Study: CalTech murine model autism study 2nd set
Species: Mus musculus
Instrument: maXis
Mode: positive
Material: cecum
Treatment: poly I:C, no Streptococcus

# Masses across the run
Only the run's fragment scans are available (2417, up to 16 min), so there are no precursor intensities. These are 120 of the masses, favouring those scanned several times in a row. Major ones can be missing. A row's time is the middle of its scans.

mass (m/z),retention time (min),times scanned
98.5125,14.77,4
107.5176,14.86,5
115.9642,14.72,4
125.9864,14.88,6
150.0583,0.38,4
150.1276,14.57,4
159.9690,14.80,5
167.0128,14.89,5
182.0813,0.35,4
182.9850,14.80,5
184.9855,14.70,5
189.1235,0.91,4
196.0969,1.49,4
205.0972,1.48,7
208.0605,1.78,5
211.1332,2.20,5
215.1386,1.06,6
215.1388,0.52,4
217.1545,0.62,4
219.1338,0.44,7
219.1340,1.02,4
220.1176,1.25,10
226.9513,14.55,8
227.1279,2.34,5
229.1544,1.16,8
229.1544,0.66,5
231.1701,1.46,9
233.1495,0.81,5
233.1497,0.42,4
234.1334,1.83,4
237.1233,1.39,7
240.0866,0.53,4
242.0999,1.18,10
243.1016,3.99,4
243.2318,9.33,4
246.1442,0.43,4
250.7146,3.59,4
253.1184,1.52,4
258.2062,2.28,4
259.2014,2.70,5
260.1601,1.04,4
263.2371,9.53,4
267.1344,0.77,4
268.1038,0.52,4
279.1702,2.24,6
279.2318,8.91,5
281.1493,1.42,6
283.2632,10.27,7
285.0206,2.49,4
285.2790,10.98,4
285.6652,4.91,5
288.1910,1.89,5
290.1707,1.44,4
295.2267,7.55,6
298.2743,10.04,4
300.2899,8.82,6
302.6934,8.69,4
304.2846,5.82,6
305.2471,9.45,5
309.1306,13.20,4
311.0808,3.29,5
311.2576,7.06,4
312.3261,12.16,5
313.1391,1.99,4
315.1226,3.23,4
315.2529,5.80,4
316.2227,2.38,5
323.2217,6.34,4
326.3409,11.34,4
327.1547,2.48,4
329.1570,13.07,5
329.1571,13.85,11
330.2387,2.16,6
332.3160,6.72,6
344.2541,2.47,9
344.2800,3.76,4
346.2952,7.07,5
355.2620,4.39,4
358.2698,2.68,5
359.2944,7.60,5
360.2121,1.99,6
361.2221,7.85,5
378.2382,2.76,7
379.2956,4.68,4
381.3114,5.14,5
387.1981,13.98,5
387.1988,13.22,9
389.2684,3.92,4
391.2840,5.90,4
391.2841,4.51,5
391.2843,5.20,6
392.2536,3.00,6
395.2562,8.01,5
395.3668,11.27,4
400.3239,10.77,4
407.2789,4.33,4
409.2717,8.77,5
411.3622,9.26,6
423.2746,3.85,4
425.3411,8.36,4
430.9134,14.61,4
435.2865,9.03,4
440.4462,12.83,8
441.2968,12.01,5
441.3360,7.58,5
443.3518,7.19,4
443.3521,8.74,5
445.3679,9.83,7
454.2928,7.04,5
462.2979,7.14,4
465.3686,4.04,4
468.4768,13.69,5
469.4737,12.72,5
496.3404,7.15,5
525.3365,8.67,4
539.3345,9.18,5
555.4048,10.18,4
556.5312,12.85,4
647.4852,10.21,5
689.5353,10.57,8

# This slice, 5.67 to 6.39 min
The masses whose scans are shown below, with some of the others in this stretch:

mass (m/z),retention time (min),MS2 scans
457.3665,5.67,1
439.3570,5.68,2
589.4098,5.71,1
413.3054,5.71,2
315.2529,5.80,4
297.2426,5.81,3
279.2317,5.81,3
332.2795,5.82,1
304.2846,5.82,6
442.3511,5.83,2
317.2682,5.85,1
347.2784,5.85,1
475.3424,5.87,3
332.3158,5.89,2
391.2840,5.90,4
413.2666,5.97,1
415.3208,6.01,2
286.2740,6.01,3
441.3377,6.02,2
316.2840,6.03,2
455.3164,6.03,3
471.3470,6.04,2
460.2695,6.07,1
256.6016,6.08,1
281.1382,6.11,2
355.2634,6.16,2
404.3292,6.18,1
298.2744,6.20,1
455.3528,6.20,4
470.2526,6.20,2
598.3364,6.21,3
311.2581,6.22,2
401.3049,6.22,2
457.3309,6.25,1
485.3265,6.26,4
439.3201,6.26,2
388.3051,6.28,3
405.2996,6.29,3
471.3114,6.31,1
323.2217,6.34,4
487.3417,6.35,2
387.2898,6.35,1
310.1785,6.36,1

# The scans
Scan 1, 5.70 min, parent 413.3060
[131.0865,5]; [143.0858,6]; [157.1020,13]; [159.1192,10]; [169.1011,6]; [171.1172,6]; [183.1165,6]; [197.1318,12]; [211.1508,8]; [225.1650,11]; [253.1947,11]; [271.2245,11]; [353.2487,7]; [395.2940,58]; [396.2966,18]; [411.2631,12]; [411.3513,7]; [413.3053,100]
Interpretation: The ion is C27H41O3+.
Candidates for C27H40O3 [M+H]+, with the chance of each: Calcipotriol, C=C1C(=CC=C2CCCC3(C)C2CCC3C(C)C=CC(O)C2CC2)CC(O)CC1O, p=0.14; CC1=C(C=CC2=CCCC3(C)C2CCC3C(C)C=CC(O)C2CC2)CC(O)CC1O, p=0.03; none of these, p=0.83
Annotated peaks: 131.0865 = C10H11+; 143.0858 = C11H11+; 157.1020 = C12H13+; 169.1011 = C13H13+; 171.1172 = C13H15+; 183.1165 = C14H15+; 197.1318 = C15H17+; 253.1947 = C19H25+; 353.2487 = C24H33O2+ loss of C3H8O; 395.2940 = C27H39O2+ loss of H2O; 413.3053 = precursor

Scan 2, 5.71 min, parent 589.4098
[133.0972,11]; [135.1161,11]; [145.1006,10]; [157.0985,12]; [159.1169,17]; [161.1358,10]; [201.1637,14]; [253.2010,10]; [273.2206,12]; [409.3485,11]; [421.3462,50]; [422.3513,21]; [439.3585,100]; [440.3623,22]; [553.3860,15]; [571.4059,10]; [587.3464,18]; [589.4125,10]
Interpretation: The ion is C35H57O7+.
Annotated peaks: 135.1161 = C10H15+; 145.1006 = C11H13+; 159.1169 = C12H15+; 201.1637 = C15H21+; 273.2206 = C19H29O+; 421.3462 = C30H45O+; 439.3585 = C30H47O2+; 589.4125 = precursor

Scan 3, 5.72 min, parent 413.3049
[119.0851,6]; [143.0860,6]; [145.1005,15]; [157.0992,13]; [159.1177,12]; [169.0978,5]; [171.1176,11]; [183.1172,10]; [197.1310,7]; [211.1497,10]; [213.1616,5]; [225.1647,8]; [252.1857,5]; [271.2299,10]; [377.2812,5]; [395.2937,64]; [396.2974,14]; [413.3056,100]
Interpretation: The ion is C27H41O3+.
Candidates for C27H40O3 [M+H]+, with the chance of each: Calcipotriol, C=C1C(=CC=C2CCCC3(C)C2CCC3C(C)C=CC(O)C2CC2)CC(O)CC1O, p=0.25; C=C1C(=CC=C2CCCC3(C)C2CCC3C(C)C=CC=CCCO)CC(O)CC1O, p=0.06; 5alpha,8alpha-Epidioxycholesta-6,9(11),22-trien-3beta-ol, CC(C)CC=CC(C)C1CCC2C34C=CC5(CC(O)CCC5(C)C3=CCC12C)OO4, p=0.06; none of these, p=0.63
Annotated peaks: 119.0851 = C9H11+; 143.0860 = C11H11+; 145.1005 = C11H13+; 159.1177 = C12H15+; 171.1176 = C13H15+; 183.1172 = C14H15+; 225.1647 = C17H21+; 395.2937 = C27H39O2+ loss of H2O; 413.3056 = precursor

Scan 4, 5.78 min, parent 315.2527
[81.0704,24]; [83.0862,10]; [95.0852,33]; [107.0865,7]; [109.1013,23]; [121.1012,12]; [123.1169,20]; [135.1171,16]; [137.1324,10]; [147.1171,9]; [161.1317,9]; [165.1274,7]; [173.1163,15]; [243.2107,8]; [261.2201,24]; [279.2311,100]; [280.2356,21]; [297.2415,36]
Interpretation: The ion is C18H35O4+.
Annotated peaks: 81.0704 = C6H9+; 83.0862 = C6H11+; 95.0852 = C7H11+; 107.0865 = C8H11+; 109.1013 = C8H13+; 121.1012 = C9H13+; 123.1169 = C9H15+; 135.1171 = C10H15+; 137.1324 = C10H17+; 147.1171 = C11H15+; 161.1317 = C12H17+; 165.1274 = C11H17O+; 173.1163 = C9H17O3+; 243.2107 = C18H27+; 279.2311 = C18H31O2+ loss of 2 H2O; 297.2415 = C18H33O3+ loss of H2O

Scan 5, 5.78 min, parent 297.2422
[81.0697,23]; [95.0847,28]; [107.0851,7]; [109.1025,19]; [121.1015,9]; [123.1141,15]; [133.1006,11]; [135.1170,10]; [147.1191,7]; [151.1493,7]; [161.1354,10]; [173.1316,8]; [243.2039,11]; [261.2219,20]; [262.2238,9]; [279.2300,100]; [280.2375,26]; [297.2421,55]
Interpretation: The ion is C18H33O3+. This scan alone may not settle the call.

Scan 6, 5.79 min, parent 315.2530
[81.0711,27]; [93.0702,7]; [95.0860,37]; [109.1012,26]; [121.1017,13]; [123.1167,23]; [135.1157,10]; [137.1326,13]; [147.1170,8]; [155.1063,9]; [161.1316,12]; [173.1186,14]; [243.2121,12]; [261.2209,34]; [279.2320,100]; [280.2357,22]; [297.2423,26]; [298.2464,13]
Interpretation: The ion is C18H35O4+.
Annotated peaks: 93.0702 = C7H9+; 95.0860 = C7H11+; 109.1012 = C8H13+; 121.1017 = C9H13+; 123.1167 = C9H15+; 137.1326 = C10H17+; 147.1170 = C11H15+; 155.1063 = C9H15O2+; 161.1316 = C12H17+; 261.2209 = C18H29O+ loss of 3 H2O; 279.2320 = C18H31O2+ loss of 2 H2O; 297.2423 = C18H33O3+ loss of H2O

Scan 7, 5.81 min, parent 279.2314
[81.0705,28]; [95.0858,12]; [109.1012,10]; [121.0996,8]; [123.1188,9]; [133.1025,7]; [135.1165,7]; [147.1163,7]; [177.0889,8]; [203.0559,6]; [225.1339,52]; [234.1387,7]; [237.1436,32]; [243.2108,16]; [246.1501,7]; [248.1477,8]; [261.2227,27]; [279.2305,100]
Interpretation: The ion is C18H31O2+.

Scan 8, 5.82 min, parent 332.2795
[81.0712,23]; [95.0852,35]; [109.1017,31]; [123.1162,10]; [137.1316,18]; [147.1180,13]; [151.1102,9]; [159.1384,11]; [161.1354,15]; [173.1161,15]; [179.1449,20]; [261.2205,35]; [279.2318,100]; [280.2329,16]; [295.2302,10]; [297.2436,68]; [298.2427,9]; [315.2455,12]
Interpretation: Ion C18H38NO4+, likely [M+NH4]+ of C18H34O4; structure open. This scan alone may not settle the call.
Annotated peaks: 95.0852 = C7H11+; 109.1017 = C8H13+; 123.1162 = C9H15+; 137.1316 = C10H17+; 159.1384 = C9H19O2+; 261.2205 = C18H29O+; 279.2318 = C18H31O2+ loss of 2 H2O + NH3

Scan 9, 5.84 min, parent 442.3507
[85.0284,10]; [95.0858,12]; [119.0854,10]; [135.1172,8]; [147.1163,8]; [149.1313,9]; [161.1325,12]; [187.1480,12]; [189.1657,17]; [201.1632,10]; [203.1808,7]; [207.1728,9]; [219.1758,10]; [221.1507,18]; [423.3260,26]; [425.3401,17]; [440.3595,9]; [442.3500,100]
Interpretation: Fragments with one fitting formula: 161.1325 C12H17+, 147.1163 C11H15+, 135.1172 C10H15+, 119.0854 C9H11+, 95.0858 C7H11+, 85.0284 C4H5O2+. No formula scored well. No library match.

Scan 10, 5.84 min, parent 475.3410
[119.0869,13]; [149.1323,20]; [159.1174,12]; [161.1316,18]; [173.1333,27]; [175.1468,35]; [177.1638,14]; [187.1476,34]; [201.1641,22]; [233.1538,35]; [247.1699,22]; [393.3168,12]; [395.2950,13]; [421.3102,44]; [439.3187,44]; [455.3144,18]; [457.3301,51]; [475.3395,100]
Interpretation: Ion C29H47O5+, likely [M+H]+ of C29H46O5; structure open.
Annotated peaks: 149.1323 = C11H17+; 159.1174 = C12H15+; 161.1316 = C12H17+; 173.1333 = C13H17+; 177.1638 = C13H21+; 187.1476 = C14H19+; 201.1641 = C15H21+; 233.1538 = C15H21O2+; 247.1699 = C16H23O2+; 395.2950 = C27H39O2+; 421.3102 = C29H41O2+ loss of 3 H2O; 457.3301 = C29H45O4+ loss of H2O; 475.3395 = precursor

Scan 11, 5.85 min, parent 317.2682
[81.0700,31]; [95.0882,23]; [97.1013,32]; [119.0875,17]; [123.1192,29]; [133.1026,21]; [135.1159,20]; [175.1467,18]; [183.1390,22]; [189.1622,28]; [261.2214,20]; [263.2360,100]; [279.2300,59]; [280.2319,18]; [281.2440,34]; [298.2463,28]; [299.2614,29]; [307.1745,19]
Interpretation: The ion is C18H37O4+. Much of the strong signal is not assigned to this ion.

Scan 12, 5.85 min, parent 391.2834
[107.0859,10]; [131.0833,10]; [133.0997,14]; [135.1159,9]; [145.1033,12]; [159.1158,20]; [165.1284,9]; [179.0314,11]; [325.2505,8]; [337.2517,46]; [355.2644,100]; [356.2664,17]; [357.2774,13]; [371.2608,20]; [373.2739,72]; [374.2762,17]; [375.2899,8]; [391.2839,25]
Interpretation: The ion is C24H39O4+.
Annotated peaks: 107.0859 = C8H11+; 135.1159 = C10H15+; 159.1158 = C12H15+; 337.2517 = C24H33O+ loss of 3 H2O; 355.2644 = C24H35O2+ loss of 2 H2O; 373.2739 = C24H37O3+ loss of H2O; 391.2839 = precursor

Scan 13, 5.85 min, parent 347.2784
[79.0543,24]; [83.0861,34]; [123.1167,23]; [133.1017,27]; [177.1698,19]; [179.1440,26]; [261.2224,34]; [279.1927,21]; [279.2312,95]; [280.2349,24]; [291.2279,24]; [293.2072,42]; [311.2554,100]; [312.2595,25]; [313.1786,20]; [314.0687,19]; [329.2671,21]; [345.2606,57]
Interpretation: Precursor loses H2O to 329.2671. Fragments with one fitting formula: 133.1017 C10H13+, 123.1167 C9H15+, 83.0861 C6H11+, 79.0543 C6H7+. No formula scored well. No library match.

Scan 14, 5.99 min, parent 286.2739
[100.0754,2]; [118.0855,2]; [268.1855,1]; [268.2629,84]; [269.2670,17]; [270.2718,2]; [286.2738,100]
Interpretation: Ion C17H36NO2+, likely [M+H]+ of C17H35NO2; structure open.
Annotated peaks: 268.2629 = C17H34NO+ loss of H2O; 286.2738 = precursor

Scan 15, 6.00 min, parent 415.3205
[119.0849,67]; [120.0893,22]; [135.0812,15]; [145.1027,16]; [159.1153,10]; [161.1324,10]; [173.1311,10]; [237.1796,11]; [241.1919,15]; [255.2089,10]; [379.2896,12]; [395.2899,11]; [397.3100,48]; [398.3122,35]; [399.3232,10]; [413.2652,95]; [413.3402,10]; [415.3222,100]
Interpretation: The ion is C27H43O3+.

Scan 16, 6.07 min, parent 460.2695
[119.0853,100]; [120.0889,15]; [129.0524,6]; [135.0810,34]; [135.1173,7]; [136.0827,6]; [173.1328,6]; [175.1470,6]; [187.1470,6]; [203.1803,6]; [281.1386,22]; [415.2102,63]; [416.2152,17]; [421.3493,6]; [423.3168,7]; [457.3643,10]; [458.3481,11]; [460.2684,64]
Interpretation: Ion formula probably C26H38NO6+.
Annotated peaks: 119.0853 = C9H11+; 135.0810 = C9H11O+; 135.1173 = C10H15+; 173.1328 = C13H17+; 203.1803 = C15H23+; 281.1386 = C15H21O5+; 415.2102 = C24H31O6+ loss of C2H7N; 460.2684 = precursor

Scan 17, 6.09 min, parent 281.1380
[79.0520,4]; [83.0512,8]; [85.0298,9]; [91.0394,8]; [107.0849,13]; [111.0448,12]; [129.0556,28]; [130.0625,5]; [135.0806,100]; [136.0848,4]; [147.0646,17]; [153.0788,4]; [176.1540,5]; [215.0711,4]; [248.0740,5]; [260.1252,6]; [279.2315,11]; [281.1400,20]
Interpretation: The ion is C15H21O5+. This scan alone may not settle the call.
Annotated peaks: 91.0394 = C3H7O3+; 107.0849 = C8H11+; 111.0448 = C6H7O2+; 135.0806 = C9H11O+; 147.0646 = C6H11O4+; 215.0711 = C13H11O3+; 281.1400 = precursor

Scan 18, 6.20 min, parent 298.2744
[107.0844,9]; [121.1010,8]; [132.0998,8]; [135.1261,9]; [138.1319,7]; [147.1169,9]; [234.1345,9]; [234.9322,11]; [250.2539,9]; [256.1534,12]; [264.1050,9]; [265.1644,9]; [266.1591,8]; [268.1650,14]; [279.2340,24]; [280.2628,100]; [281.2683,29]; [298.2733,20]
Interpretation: The ion is C18H36NO2+.
Annotated peaks: 121.1010 = C9H13+; 147.1169 = C11H15+; 280.2628 = C18H34NO+ loss of H2O; 298.2733 = precursor

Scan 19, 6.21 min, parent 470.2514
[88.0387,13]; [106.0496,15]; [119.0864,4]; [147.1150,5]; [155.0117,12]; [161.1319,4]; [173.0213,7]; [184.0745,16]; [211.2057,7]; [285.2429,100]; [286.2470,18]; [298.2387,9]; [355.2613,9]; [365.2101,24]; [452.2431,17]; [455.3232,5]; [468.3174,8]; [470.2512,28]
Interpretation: A weak lead: LPS 14:0, C20H40NO9P, [M+H]+.
Annotated peaks: 88.0387 = C3H6NO2+; 106.0496 = C3H8NO3+; 161.1319 = C12H17+; 173.0213 = C3H10O6P+; 211.2057 = C14H27O+; 285.2429 = C17H33O3+; 298.2387 = C17H32NO3+; 355.2613 = C17H40O5P+; 470.2512 = precursor

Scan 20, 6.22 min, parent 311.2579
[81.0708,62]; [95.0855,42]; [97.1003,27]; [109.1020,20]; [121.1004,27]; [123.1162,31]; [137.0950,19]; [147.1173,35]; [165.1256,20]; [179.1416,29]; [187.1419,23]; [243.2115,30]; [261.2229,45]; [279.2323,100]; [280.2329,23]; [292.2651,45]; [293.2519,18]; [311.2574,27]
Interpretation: The ion is C19H35O3+.
Annotated peaks: 81.0708 = C6H9+; 95.0855 = C7H11+; 97.1003 = C7H13+; 109.1020 = C8H13+; 121.1004 = C9H13+; 123.1162 = C9H15+; 147.1173 = C11H15+; 243.2115 = C18H27+; 279.2323 = C18H31O2+ loss of CH4O; 311.2574 = precursor

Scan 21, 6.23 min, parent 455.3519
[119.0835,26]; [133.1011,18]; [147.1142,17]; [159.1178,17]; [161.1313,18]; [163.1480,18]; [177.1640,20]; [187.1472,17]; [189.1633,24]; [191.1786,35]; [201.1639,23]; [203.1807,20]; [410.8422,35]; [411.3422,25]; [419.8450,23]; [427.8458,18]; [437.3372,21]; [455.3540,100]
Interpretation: The ion is C30H47O3+.

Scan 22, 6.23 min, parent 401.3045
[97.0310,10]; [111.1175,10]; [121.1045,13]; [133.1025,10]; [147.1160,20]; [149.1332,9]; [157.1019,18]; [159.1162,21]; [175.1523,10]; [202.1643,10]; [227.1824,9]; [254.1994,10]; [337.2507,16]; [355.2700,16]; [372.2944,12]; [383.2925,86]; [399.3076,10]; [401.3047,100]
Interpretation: The ion is C26H41O3+.

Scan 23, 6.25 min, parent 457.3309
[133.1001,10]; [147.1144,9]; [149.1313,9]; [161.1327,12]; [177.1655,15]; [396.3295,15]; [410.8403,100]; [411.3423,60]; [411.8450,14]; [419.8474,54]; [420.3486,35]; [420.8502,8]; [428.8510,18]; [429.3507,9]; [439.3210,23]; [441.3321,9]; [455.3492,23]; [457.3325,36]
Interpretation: Ion formula probably C29H45O4+. Much of the strong signal is not assigned to this ion.

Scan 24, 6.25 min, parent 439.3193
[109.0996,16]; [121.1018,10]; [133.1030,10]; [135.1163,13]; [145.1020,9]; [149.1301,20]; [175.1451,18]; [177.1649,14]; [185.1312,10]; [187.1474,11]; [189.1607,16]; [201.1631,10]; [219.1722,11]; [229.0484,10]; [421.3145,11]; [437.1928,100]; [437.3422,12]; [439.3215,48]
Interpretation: The ion is C29H43O3+. May be an in-source fragment. Much of the strong signal is not assigned to this ion.

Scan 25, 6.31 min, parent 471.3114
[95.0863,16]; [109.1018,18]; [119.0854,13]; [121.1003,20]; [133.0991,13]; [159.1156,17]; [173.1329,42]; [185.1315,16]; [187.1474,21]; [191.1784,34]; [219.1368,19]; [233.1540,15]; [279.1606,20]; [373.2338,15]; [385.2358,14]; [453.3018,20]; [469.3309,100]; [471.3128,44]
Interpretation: Ion formula probably C29H43O5+. This scan alone may not settle the call.

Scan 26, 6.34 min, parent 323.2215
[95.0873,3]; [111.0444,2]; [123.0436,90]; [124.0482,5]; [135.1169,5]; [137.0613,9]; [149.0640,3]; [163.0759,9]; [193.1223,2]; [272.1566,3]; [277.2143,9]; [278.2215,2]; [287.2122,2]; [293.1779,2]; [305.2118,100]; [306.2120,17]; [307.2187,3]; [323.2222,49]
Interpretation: Ion C19H31O4+, likely [M+H]+ of C19H30O4; structure open.
Candidates for C19H30O4 [M+H]+, with the chance of each: O=C(O)CCCCCCCCCCCCc1cc(O)cc(O)c1 (in silico), p=0.17; none of these, p=0.83
Annotated peaks: 123.0436 = C7H7O2+; 135.1169 = C10H15+; 163.0759 = C10H11O2+; 305.2118 = C19H29O3+ loss of H2O; 323.2222 = precursor

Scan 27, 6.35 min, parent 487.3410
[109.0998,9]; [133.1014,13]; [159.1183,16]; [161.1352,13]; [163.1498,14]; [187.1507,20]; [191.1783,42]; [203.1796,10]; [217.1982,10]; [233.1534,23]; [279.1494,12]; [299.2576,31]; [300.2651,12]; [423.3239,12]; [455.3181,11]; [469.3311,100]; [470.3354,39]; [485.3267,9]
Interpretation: The ion is C30H47O5+. This scan alone may not settle the call.

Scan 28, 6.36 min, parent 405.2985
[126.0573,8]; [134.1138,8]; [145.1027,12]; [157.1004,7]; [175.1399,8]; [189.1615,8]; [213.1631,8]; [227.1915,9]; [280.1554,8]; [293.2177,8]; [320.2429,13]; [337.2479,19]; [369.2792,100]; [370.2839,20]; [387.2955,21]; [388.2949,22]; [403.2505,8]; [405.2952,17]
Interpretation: Ion formula probably C25H41O4+.

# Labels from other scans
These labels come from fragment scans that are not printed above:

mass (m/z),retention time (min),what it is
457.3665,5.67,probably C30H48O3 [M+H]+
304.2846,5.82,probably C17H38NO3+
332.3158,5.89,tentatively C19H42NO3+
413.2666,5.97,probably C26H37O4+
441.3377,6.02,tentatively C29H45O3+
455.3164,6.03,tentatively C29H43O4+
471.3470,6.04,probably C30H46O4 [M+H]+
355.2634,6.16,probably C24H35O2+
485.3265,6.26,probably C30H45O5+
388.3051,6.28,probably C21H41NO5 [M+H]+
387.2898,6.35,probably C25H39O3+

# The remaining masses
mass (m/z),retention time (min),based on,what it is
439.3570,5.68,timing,probably [M+H-H2O]+ of the molecule that gives 457.3665 (C30H48O3)
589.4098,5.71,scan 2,C35H57O7+
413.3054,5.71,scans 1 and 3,C27H41O3+
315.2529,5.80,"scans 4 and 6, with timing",probably [M+H]+ of the molecule that gives 332.2795 (C18H34O4)
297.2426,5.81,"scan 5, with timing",probably [M+H-H2O]+ of the molecule that gives 332.2795 (C18H34O4)
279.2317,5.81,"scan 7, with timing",probably [M+H-2H2O]+ of the molecule that gives 332.2795 (C18H34O4)
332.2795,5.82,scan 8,probably C18H34O4 [M+NH4]+
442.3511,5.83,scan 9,unknown
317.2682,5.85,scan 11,probably C18H37O4+ (the spectrum may be mixed)
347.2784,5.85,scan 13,unknown
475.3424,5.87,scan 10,probably C29H46O5 [M+H]+
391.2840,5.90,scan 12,C24H39O4+
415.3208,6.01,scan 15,probably C27H43O3+
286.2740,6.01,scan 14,probably C17H35NO2 [M+H]+
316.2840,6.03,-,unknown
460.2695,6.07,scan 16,tentatively C26H38NO6+
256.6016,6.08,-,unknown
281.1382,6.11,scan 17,probably C15H21O5+
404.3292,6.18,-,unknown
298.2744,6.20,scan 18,C18H36NO2+
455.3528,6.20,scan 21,probably C30H47O3+
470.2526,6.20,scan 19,"tentatively LPS 14:0, C20H40NO9P [M+H]+"
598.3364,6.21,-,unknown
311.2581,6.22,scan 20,C19H35O3+
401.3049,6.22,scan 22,probably C26H41O3+
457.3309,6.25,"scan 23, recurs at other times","tentatively C29H45O4+ (the spectrum may be mixed) (perhaps background, or a peak's tail)"
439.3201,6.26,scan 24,probably C29H43O3+ (the spectrum may be mixed)
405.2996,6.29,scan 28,tentatively C25H41O4+
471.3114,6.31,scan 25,tentatively C29H43O5+
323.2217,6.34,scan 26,probably C19H30O4 [M+H]+
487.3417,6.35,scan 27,probably C30H47O5+
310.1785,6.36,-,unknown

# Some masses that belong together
- At 5.67 min, 2 masses probably come from one molecule, C30H48O3: 457.3665 [M+H]+ and 439.3570 [M+H-H2O]+.
- At 5.82 min, 4 masses probably come from one molecule, C18H34O4: 332.2795 [M+NH4]+, 315.2529 [M+H]+, 297.2426 [M+H-H2O]+ and 279.2317 [M+H-2H2O]+.